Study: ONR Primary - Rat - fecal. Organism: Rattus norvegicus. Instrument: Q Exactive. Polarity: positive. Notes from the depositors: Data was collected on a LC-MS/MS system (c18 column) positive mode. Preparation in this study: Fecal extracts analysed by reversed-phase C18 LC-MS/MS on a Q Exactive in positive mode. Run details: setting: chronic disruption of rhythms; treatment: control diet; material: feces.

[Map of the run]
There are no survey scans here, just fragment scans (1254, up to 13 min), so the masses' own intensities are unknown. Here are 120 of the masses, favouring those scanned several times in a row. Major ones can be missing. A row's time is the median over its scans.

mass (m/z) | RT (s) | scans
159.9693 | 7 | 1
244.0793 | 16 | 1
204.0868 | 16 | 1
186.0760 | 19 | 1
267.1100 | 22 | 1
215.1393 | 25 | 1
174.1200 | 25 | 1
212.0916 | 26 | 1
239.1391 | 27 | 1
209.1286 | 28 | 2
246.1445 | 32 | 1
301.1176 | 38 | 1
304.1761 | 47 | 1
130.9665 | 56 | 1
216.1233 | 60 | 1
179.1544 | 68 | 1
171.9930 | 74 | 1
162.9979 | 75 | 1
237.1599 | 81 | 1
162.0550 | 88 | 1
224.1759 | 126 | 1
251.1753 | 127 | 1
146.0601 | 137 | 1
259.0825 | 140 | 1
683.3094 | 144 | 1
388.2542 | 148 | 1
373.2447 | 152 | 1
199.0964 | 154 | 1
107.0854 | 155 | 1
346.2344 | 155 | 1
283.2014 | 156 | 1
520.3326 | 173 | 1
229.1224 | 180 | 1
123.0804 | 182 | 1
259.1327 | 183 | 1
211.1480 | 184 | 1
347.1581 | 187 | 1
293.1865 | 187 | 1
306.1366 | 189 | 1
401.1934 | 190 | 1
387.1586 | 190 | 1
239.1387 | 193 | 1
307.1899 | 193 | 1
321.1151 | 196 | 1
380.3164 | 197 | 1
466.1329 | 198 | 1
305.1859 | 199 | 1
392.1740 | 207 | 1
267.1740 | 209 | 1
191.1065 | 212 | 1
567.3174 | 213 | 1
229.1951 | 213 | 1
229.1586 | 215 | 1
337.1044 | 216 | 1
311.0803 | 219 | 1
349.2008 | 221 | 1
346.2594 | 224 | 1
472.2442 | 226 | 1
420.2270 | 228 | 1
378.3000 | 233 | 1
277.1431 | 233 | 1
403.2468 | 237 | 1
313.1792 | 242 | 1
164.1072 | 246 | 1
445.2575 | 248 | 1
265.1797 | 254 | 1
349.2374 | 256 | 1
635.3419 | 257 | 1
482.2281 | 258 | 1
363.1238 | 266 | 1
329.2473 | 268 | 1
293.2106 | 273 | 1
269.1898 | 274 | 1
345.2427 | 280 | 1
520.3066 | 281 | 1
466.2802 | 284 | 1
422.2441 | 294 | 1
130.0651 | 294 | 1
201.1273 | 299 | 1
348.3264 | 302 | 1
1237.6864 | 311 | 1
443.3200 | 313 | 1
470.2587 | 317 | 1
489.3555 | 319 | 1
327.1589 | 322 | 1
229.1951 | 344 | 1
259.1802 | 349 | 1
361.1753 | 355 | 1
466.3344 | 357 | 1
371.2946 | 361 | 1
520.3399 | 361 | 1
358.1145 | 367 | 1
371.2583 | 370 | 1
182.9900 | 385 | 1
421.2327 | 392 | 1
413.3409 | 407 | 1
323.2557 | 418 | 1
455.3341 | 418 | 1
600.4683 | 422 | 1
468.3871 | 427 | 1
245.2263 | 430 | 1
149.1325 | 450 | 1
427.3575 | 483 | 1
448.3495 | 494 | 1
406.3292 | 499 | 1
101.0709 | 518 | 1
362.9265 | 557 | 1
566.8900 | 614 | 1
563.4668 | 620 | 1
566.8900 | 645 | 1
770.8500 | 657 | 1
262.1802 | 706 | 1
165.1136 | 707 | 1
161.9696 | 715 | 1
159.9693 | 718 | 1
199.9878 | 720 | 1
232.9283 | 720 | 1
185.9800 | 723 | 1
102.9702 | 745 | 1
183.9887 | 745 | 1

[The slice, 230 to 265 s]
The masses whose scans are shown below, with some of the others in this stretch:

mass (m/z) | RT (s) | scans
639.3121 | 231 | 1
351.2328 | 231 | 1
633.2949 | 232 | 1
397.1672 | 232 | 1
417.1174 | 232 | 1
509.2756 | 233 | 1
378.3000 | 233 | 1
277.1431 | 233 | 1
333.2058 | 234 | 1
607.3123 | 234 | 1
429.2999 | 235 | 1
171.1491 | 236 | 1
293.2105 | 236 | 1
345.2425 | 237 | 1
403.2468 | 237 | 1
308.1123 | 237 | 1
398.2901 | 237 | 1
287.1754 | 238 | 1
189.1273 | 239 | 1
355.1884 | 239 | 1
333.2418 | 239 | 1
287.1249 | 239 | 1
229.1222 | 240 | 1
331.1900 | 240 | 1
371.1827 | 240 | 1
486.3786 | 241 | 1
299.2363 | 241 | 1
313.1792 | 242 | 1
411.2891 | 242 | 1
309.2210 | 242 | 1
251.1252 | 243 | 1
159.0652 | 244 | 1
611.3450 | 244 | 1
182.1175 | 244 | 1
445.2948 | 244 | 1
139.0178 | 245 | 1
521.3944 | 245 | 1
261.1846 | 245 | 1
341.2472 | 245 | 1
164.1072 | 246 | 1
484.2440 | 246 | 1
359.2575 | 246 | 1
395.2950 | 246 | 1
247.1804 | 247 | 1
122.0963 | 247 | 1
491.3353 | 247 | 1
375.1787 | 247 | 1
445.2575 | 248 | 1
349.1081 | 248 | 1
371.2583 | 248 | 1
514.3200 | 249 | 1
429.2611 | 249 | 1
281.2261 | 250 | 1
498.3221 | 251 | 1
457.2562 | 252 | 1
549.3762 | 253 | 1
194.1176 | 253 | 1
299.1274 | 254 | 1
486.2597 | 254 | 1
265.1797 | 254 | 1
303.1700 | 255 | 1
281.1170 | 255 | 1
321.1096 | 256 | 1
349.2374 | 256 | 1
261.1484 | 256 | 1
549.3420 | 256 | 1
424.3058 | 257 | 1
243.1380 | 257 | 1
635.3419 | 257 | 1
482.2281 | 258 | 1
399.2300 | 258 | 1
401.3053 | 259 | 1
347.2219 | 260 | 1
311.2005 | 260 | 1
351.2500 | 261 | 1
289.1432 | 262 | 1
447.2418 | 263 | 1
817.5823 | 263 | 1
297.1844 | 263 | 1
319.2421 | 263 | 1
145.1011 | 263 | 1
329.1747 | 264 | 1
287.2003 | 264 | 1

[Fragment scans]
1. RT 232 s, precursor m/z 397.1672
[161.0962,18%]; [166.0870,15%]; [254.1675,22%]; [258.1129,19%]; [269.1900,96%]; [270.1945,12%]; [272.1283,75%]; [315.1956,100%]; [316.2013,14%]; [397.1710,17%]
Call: Low-mass fragments fit 166.0870 C9H12NO2+.

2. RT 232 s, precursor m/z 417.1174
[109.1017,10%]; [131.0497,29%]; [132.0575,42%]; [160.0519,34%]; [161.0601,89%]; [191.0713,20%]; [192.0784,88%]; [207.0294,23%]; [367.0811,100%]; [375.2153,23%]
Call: Tentatively Cleomiscosin C, COc1cc(C2Oc3c(OC)cc4ccc(=O)oc4c3OC2CO)cc(OC)c1O or a related isomer (C21H20O9, [M+H]+). Estimated probability 0.52. Likely class: Coumarinolignans.
Annotated peaks: 367.0811 C20H15O7+; 207.0294 C10H7O5+; 192.0784 C11H12O3+•; 191.0713 C11H11O3+; 161.0601 C10H9O2+; 160.0519 C10H8O2+•; 132.0575 C9H8O+•; 131.0497 C9H7O+; 109.1017 C8H13+
Possible structures for C21H20O9 [M+H]+ (probability): Cleomiscosin C, COc1cc(C2Oc3c(OC)cc4ccc(=O)oc4c3OC2CO)cc(OC)c1O (0.23); Clemiscosin D, COc1cc(C2Oc3c(c(OC)cc4ccc(=O)oc34)OC2CO)cc(OC)c1O (0.10); Aleuritin, COc1cc(C2Oc3c(OC)cc4oc(=O)ccc4c3OC2CO)cc(OC)c1O (0.04); none of these (0.63)

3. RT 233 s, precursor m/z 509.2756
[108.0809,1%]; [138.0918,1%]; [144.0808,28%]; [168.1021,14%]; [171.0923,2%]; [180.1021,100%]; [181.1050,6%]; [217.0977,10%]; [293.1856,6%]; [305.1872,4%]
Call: Low-mass fragments fit 144.0808 C10H10N+. Candidate ion formulas, none certain: C28H37N4O5+ 0.32.

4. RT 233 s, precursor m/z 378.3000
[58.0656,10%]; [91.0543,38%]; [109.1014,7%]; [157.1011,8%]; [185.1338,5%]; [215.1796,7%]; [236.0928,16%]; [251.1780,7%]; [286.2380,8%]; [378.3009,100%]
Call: Tentative composition C23H40NO3+. Estimated probability 0.82.
Annotated peaks: 378.3009 C23H40NO3+ (precursor); 286.2380 C16H32NO3+ (loss of C7H8); 215.1796 C16H23+; 157.1011 C12H13+; 109.1014 C8H13+; 91.0543 C7H7+; 58.0656 C3H8N+

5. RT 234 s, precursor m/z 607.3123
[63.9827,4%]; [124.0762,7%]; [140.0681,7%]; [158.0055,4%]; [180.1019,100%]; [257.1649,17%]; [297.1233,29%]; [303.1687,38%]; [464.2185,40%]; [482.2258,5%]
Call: Tentative composition C33H43N4O7+. Estimated probability 0.72.
Annotated peaks: 464.2185 C26H30N3O5+; 297.1233 C17H17N2O3+; 257.1649 C16H21N2O+; 180.1019 C10H14NO2+; 124.0762 C7H10NO+

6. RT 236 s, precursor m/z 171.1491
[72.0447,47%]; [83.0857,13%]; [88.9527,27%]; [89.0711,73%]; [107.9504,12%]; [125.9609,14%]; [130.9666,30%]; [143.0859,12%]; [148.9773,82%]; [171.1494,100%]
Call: Tentative composition C9H19N2O+.

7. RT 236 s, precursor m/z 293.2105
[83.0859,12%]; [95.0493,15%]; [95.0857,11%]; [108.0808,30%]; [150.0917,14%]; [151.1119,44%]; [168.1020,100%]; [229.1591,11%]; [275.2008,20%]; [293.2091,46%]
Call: Ion formula C18H29O3+; adduct and structure open.

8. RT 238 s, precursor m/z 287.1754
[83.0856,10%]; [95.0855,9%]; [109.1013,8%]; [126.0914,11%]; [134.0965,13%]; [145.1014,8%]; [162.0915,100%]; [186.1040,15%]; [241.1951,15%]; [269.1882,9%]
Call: Tentative composition C17H23N2O2+. This ion alone may not settle the call. Estimated probability 0.51.
Annotated peaks: 186.1040 C13H14O+•; 162.0915 C10H12NO+; 145.1014 C11H13+; 134.0965 C9H12N+; 126.0914 C7H12NO+; 109.1013 C8H13+; 95.0855 C7H11+; 83.0856 C6H11+

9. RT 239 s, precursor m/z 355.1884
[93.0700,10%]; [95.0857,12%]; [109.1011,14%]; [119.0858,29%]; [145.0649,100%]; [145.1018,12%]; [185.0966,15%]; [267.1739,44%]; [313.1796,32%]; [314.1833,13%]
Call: Tentative composition C20H28NaO4+. Estimated probability 0.61.
Annotated peaks: 313.1796 C20H25O3+; 267.1739 C19H23O+; 185.0966 C13H13O+; 145.1018 C11H13+; 145.0649 C10H9O+; 119.0858 C9H11+; 109.1011 C8H13+; 95.0857 C7H11+; 93.0700 C7H9+

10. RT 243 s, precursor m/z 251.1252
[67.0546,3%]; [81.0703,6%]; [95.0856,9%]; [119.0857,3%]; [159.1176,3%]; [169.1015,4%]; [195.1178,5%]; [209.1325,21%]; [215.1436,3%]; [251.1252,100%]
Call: Ion C12H20NaO4+, likely [M+Na]+ of C12H20O4; structure open.

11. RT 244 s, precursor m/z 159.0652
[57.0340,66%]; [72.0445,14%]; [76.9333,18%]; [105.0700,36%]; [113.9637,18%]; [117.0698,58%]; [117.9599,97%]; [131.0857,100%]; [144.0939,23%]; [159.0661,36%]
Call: Tentative composition C7H11O4+. A better scan would help confirm this.

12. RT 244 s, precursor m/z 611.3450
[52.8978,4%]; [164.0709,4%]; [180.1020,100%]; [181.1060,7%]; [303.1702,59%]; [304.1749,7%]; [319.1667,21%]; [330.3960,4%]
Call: Ion C33H47N4O7+, likely [M+H]+ of C33H46N4O7; structure open. Estimated probability 0.83. Likely class: Tetrapyrroles and derivatives.
Annotated peaks: 319.1667 C17H23N2O4+; 303.1702 C17H23N2O3+; 180.1020 C10H14NO2+; 164.0709 C9H10NO2+

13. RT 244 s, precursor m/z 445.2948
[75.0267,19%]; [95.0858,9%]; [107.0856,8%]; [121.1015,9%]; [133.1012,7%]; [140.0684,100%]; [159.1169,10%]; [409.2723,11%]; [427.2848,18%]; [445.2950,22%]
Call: Ion formula C27H41O5+; adduct and structure open. Some main peaks are unassigned, so the spectrum may be mixed.

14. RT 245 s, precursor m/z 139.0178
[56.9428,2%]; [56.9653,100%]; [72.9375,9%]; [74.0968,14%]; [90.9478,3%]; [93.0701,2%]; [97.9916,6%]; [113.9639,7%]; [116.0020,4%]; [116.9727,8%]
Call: Likely inorganic or metal-containing ion. Estimated probability 0.80.

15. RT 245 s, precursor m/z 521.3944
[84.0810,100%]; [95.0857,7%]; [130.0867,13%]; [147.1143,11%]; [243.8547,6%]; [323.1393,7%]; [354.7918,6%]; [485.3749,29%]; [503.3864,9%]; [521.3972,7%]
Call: Ion C30H53N2O5+, likely [M+H]+ of C30H52N2O5; structure open. Estimated probability 0.93. Likely class: Steroids and steroid derivatives.
Annotated peaks: 521.3972 C30H53N2O5+ (precursor); 503.3864 C30H51N2O4+ (loss of H2O); 485.3749 C30H49N2O3+ (loss of 2 H2O); 130.0867 C6H12NO2+; 95.0857 C7H11+; 84.0810 C5H10N+
Possible structures for C30H52N2O5 [M+H]+ (probability): Lys-CDCA, CC(CCC(=O)NC(CCCCN)C(=O)O)C1CCC2C3C(O)CC4CC(O)CCC4(C)C3CCC12C (0.05); CC(CCC(=O)NCCCCC(N)C(=O)O)C1CCC2C3C(O)CC4CC(O)CCC4(C)C3CCC12C (in silico) (0.04); CC(CCC(=O)NCCCCC(N)C(=O)O)C1CCC2C3CCC4CC(O)CCC4(C)C3CC(O)C12C (0.04); CC(CCC(=O)NCCCCC(N)C(=O)O)C1CCC2C3CC(O)C4CC(O)CCC4(C)C3CCC12C (in silico) (0.04); none of these (0.83)

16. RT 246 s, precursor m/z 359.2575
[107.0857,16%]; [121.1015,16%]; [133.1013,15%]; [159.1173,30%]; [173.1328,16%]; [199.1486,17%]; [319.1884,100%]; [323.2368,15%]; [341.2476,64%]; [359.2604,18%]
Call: Ion formula C23H35O3+; adduct and structure open. Estimated probability 1.00. Likely class: Steroids and steroid derivatives.
Annotated peaks: 359.2604 C23H35O3+ (precursor); 341.2476 C23H33O2+ (loss of H2O); 323.2368 C23H31O+ (loss of 2 H2O); 199.1486 C15H19+; 173.1328 C13H17+; 159.1173 C12H15+; 133.1013 C10H13+; 121.1015 C9H13+; 107.0857 C8H11+
Possible structures (probability): Norhyocholic acid, CC(CC(=O)O)C1CCC2C3C(O)C(O)C4CC(O)CCC4(C)C3CCC12C as [M+H-2H2O]+ (0.44); CC12CCC(O)CC1=CCC1C2CCC2(C)C(C3COC(=O)C3)CCC12 as [M+H]+ (0.06); none of these (0.50)

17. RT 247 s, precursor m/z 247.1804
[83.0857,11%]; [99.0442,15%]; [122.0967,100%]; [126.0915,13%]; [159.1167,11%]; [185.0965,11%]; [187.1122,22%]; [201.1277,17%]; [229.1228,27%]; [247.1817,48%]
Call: Ion formula C15H23N2O+; adduct and structure open. A better scan would help confirm this. Estimated probability 0.96.
Annotated peaks: 247.1817 C15H23N2O+ (precursor); 201.1277 C14H17O+ (loss of CH6N2); 187.1122 C13H15O+ (loss of C2H8N2); 159.1167 C12H15+ (loss of C3H8N2O); 126.0915 C7H12NO+; 122.0967 C8H12N+; 83.0857 C6H11+

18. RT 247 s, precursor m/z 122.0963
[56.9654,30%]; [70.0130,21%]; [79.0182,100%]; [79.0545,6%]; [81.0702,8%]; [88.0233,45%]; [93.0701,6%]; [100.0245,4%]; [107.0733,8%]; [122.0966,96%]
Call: Ion formula C8H12N+; adduct and structure open. A better scan would help confirm this. Some main peaks are unassigned, so the spectrum may be mixed.

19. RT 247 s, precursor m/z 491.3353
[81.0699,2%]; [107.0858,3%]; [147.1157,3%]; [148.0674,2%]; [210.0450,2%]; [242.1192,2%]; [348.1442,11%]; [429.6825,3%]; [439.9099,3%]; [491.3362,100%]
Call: Low-mass fragments fit 107.0858 C8H11+, 81.0699 C6H9+.

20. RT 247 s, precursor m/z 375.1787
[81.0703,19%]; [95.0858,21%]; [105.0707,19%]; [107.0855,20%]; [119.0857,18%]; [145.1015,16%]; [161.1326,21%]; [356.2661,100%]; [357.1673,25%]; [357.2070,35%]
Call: Tentative composition C19H28NaO6+. A better scan would help confirm this. Estimated probability 0.80.
Annotated peaks: 357.1673 C19H26NaO5+ (loss of H2O); 161.1326 C12H17+; 145.1015 C11H13+; 119.0857 C9H11+; 107.0855 C8H11+; 105.0707 C8H9+; 95.0858 C7H11+; 81.0703 C6H9+

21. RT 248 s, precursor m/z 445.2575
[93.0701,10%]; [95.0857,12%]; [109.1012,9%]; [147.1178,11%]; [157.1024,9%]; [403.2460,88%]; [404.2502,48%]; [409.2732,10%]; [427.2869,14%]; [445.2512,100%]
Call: Low-mass fragments fit 109.1012 C8H13+, 95.0857 C7H11+, 93.0701 C7H9+.

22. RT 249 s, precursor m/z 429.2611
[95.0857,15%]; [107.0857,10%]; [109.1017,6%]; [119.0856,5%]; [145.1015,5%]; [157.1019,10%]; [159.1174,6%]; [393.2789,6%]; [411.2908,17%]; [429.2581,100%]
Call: Low-mass fragments fit 159.1174 C12H15+, 157.1019 C12H13+, 145.1015 C11H13+, 119.0856 C9H11+, 109.1017 C8H13+, 107.0857 C8H11+, 95.0857 C7H11+.

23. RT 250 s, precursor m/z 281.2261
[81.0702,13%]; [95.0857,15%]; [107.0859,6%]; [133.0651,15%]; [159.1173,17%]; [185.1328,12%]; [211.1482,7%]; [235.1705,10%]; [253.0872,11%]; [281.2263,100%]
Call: Tentative composition C21H29+. Estimated probability 0.80.
Annotated peaks: 281.2263 C21H29+ (precursor); 211.1482 C16H19+ (loss of C5H10); 185.1328 C14H17+ (loss of C7H12); 159.1173 C12H15+; 107.0859 C8H11+; 95.0857 C7H11+; 81.0702 C6H9+
Possible structures (probability): C=C1CCC2C3CC=C4C=C(C)CCC4(C)C3=CCC12C as [M+H]+ (0.12); C=C(C)C1CCC23CC=CC4CCCC42C=CC(C)=C3C1 as [M+H]+ (0.07); C=CC12CCC(=C)C=C1CCC1C2CCC2(C)C(O)CCC12 as [M+H-H2O]+ (0.05); none of these (0.76)

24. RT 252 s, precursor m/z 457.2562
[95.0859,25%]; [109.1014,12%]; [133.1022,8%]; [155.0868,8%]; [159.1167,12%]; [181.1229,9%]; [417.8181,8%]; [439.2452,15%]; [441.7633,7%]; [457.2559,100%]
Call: Tentative composition C25H38NaO6+. Estimated probability 0.87.
Annotated peaks: 457.2559 C25H38NaO6+ (precursor); 439.2452 C25H36NaO5+ (loss of H2O); 181.1229 C11H17O2+; 159.1167 C12H15+; 133.1022 C10H13+; 109.1014 C8H13+; 95.0859 C7H11+

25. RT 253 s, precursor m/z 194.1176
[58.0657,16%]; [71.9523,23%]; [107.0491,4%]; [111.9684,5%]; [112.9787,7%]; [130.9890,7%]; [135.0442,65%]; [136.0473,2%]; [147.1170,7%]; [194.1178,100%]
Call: Ion C11H16NO2+, likely [M]+ of C11H16NO2; structure open. Estimated probability 0.80.
Annotated peaks: 194.1178 C11H16NO2+ (precursor); 135.0442 C8H7O2+ (loss of C3H9N); 107.0491 C7H7O+ (loss of C4H9NO); 58.0657 C3H8N+
Possible structures for C11H16NO2 [M]+ (probability): (4-carboxyphenyl)methyl-trimethylazanium, C[N+](C)(C)Cc1ccc(C(=O)O)cc1 (0.48); (3-carboxyphenyl)methyl-trimethylazanium, C[N+](C)(C)Cc1cccc(C(=O)O)c1 (0.03); none of these (0.49)

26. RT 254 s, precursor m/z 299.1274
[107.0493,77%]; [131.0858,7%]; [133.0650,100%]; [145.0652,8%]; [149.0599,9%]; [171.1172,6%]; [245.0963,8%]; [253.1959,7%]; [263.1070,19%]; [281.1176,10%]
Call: Neutral formula C18H18O4 ([M+H]+); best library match Enterolactone, SMILES O=C1OCC(Cc2cccc(O)c2)C1Cc1cccc(O)c1.
Annotated peaks: 281.1176 C18H17O3+ (loss of H2O); 263.1070 C18H15O2+ (loss of 2 H2O); 245.0963 C18H13O+ (loss of 3 H2O); 149.0599 C9H9O2+; 145.0652 C10H9O+; 133.0650 C9H9O+; 107.0493 C7H7O+ (*Cc1cccc(O)c1)

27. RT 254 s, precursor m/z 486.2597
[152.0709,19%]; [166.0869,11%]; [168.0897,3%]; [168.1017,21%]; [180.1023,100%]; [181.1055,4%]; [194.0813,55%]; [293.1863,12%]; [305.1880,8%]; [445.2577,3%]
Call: Ion C26H36N3O6+, likely [M+H]+ of C26H35N3O6; structure open. Estimated probability 0.80.
Annotated peaks: 293.1863 C16H25N2O3+; 194.0813 C10H12NO3+; 180.1023 C10H14NO2+; 168.1017 C9H14NO2+; 166.0869 C9H12NO2+; 152.0709 C8H10NO2+
Possible structures for C26H35N3O6 [M+H]+ (probability): CCC1C(=O)NC(Cc2[nH]c(Cc3[nH]c(C=O)c(C)c3CCC(=O)O)c(CCC(=O)O)c2C)C1C (in silico) (0.12); none of these (0.88)

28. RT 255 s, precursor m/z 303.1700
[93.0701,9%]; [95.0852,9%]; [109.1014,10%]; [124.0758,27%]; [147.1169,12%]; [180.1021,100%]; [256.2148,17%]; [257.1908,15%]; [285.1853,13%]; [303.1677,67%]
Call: Low-mass fragments fit 147.1169 C11H15+, 124.0758 C7H10NO+, 109.1014 C8H13+, 95.0852 C7H11+, 93.0701 C7H9+. Candidate ion formulas, none certain: C17H23N2O3+ 0.33.

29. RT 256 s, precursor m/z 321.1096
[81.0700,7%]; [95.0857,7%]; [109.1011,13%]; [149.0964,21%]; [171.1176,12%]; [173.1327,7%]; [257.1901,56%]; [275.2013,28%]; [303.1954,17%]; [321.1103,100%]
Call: Comes out with scan 26, and together they fit one molecule, C18H18O4, as [M+H]+ there and [M+Na]+ here. The ion is then C18H18NaO4+.

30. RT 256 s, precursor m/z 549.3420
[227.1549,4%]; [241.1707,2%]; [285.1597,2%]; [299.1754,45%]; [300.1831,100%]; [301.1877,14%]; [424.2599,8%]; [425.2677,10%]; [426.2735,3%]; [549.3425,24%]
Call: Tentative composition C32H45N4O4+. Estimated probability 0.87. Likely class: Tetrapyrroles and derivatives. A better scan would help confirm this.
Annotated peaks: 549.3425 C32H45N4O4+ (precursor); 424.2599 C25H34N3O3+; 300.1831 C18H24N2O2+•; 299.1754 C18H23N2O2+

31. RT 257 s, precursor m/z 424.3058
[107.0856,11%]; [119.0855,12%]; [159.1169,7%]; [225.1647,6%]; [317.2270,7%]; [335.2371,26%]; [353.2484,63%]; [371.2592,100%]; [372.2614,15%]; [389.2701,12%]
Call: Tentatively 7-Ketodeoxycholic acid, CC(CCC(=O)O)C1CCC2C3C(=O)CC4CC(O)CCC4(C)C3CC(O)C12C (C24H38O5, [M+NH4]+). Estimated probability 0.52. Likely class: Steroids and steroid derivatives.
Annotated peaks: 389.2701 C24H37O4+ (loss of H2O + NH3); 371.2592 C24H35O3+ (loss of 2 H2O + NH3); 353.2484 C24H33O2+; 335.2371 C24H31O+; 225.1647 C17H21+; 159.1169 C12H15+; 119.0855 C9H11+; 107.0856 C8H11+
Possible structures for C24H38O5 [M+NH4]+ (probability): 7-Ketodeoxycholic acid, CC(CCC(=O)O)C1CCC2C3C(=O)CC4CC(O)CCC4(C)C3CC(O)C12C (0.52); CC(CCC(=O)O)C1CCC2C3C(O)CC4CC(O)CCC4(C)C3C(=O)CC12C (0.04); none of these (0.44)

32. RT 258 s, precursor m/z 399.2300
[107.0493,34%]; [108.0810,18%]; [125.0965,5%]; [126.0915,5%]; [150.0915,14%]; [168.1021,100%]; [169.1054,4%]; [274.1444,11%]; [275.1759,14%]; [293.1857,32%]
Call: Ion C23H31N2O4+, likely [M+H]+ of C23H30N2O4; structure open. Estimated probability 0.84.
Annotated peaks: 293.1857 C16H25N2O3+; 275.1759 C16H23N2O2+; 274.1444 C16H20NO3+; 168.1021 C9H14NO2+; 150.0915 C9H12NO+; 126.0915 C7H12NO+; 125.0965 C8H13O+; 108.0810 C7H10N+; 107.0493 C7H7O+

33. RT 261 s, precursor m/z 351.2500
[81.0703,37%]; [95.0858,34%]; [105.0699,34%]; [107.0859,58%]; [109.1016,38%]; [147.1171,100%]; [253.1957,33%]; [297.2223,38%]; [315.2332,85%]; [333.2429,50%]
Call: Low-mass fragments fit 147.1171 C11H15+, 109.1016 C8H13+, 107.0859 C8H11+, 105.0699 C8H9+, 95.0858 C7H11+, 81.0703 C6H9+.

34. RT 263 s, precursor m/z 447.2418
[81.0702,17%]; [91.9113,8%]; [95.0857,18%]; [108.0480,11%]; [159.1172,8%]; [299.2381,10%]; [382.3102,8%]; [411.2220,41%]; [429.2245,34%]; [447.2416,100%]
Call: Mass differences fit 2 H2O to 411.2220. Low-mass fragments fit 159.1172 C12H15+, 95.0857 C7H11+, 81.0702 C6H9+.

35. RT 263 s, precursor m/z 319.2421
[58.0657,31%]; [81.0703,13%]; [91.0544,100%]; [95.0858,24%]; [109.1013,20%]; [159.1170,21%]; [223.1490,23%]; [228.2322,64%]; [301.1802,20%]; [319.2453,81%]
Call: Low-mass fragments fit 159.1170 C12H15+, 109.1013 C8H13+, 95.0858 C7H11+, 91.0544 C7H7+, 81.0703 C6H9+, 58.0657 C3H8N+.

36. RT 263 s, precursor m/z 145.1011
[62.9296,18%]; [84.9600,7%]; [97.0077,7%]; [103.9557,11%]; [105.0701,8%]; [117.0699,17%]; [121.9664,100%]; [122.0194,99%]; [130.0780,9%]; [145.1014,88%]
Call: Ion formula C11H13+; adduct and structure open. A better scan would help confirm this. Some main peaks are unassigned, so the spectrum may be mixed.

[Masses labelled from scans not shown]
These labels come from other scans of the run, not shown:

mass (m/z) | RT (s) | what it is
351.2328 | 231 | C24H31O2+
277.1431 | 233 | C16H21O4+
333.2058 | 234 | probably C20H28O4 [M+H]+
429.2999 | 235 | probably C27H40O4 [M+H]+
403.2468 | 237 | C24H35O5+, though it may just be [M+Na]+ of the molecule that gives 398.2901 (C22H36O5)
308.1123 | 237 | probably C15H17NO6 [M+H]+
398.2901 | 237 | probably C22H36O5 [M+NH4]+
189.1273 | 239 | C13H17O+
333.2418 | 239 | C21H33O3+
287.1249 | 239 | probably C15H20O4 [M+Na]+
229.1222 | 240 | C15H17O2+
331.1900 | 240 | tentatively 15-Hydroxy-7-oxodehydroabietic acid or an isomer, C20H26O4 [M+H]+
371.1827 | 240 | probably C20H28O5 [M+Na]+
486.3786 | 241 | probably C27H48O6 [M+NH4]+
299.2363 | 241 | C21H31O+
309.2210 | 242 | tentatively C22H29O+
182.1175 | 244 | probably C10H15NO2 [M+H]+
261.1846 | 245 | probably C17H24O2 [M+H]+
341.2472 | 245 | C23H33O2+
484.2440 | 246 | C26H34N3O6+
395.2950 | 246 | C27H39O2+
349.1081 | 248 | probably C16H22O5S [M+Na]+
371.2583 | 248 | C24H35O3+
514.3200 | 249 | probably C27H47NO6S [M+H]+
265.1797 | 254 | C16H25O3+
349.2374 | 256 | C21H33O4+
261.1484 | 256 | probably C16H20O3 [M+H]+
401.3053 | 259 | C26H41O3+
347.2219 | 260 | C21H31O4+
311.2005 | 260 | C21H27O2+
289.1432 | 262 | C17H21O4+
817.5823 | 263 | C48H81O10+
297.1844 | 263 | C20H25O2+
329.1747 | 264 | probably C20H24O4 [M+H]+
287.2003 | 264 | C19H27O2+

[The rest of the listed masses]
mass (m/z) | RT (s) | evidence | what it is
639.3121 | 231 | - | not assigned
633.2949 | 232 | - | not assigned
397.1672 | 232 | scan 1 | not assigned
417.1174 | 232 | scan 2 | tentatively Cleomiscosin C or an isomer, C21H20O9 [M+H]+
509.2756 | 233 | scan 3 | not assigned
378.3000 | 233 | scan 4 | tentatively C23H40NO3+
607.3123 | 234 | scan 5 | tentatively C33H43N4O7+
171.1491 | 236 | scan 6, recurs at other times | tentatively C9H19N2O+ (perhaps background, or a peak's tail)
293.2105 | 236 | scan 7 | probably C18H29O3+
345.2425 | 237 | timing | probably [M+H-2H2O]+ of the molecule that gives 398.2901 (C22H36O5)
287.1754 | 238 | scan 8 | tentatively C17H23N2O2+
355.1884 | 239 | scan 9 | tentatively C20H28NaO4+
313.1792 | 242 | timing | probably [M+H-H2O]+ of the molecule that gives 331.1900 (tentatively 15-Hydroxy-7-oxodehydroabietic acid or an isomer)
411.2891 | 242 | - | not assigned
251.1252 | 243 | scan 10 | probably C12H20O4 [M+Na]+
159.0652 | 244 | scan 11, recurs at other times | tentatively C7H11O4+ (perhaps background, or a peak's tail)
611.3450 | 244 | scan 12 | probably C33H46N4O7 [M+H]+
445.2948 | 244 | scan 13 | probably C27H41O5+ (the spectrum may be mixed)
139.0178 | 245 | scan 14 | probably an inorganic or metal-containing ion
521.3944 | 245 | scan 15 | probably C30H52N2O5 [M+H]+
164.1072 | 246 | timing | probably [M+H-H2O]+ of the molecule that gives 182.1175 (C10H15NO2)
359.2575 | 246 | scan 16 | C23H35O3+
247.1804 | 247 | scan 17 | probably C15H23N2O+
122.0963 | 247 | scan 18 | probably C8H12N+ (the spectrum may be mixed)
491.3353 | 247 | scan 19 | not assigned
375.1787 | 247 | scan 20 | tentatively C19H28NaO6+
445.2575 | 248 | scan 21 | not assigned
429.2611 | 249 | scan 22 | not assigned
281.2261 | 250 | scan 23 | tentatively C21H29+
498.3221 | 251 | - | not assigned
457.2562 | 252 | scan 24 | tentatively C25H38NaO6+
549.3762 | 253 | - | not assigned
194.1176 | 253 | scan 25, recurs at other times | probably C11H16NO2 [M]+ (perhaps background, or a peak's tail)
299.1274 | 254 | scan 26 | putatively Enterolactone, C18H18O4 [M+H]+
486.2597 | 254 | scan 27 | probably C26H35N3O6 [M+H]+
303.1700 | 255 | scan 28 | not assigned
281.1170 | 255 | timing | probably [M+H-H2O]+ of the molecule that gives 299.1274 (putatively Enterolactone)
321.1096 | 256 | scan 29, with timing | probably [M+Na]+ of the molecule that gives 299.1274 (putatively Enterolactone)
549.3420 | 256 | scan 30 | tentatively C32H45N4O4+
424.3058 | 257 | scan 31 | tentatively 7-Ketodeoxycholic acid, C24H38O5 [M+NH4]+
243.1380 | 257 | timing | probably [M+H-H2O]+ of the molecule that gives 261.1484 (C16H20O3)
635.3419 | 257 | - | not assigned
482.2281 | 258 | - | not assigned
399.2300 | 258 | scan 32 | probably C23H30N2O4 [M+H]+
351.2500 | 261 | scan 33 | not assigned
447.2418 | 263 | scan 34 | not assigned
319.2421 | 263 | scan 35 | not assigned
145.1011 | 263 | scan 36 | probably C11H13+ (the spectrum may be mixed)

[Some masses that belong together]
- At 237 s, 2 masses probably come from one molecule, C22H36O5: 398.2901 [M+NH4]+ and 345.2425 [M+H-2H2O]+.
- At 240 s, 2 masses probably come from one molecule, tentatively 15-Hydroxy-7-oxodehydroabietic acid or an isomer (C20H26O4): 331.1900 [M+H]+ and 313.1792 [M+H-H2O]+.
- At 244 s, 2 masses probably come from one molecule, C10H15NO2: 182.1175 [M+H]+ and 164.1072 [M+H-H2O]+.
- At 254 s, 3 masses probably come from one molecule, putatively Enterolactone (C18H18O4): 299.1274 [M+H]+, 321.1096 [M+Na]+ and 281.1170 [M+H-H2O]+.
- At 256 s, 2 masses probably come from one molecule, C16H20O3: 261.1484 [M+H]+ and 243.1380 [M+H-H2O]+.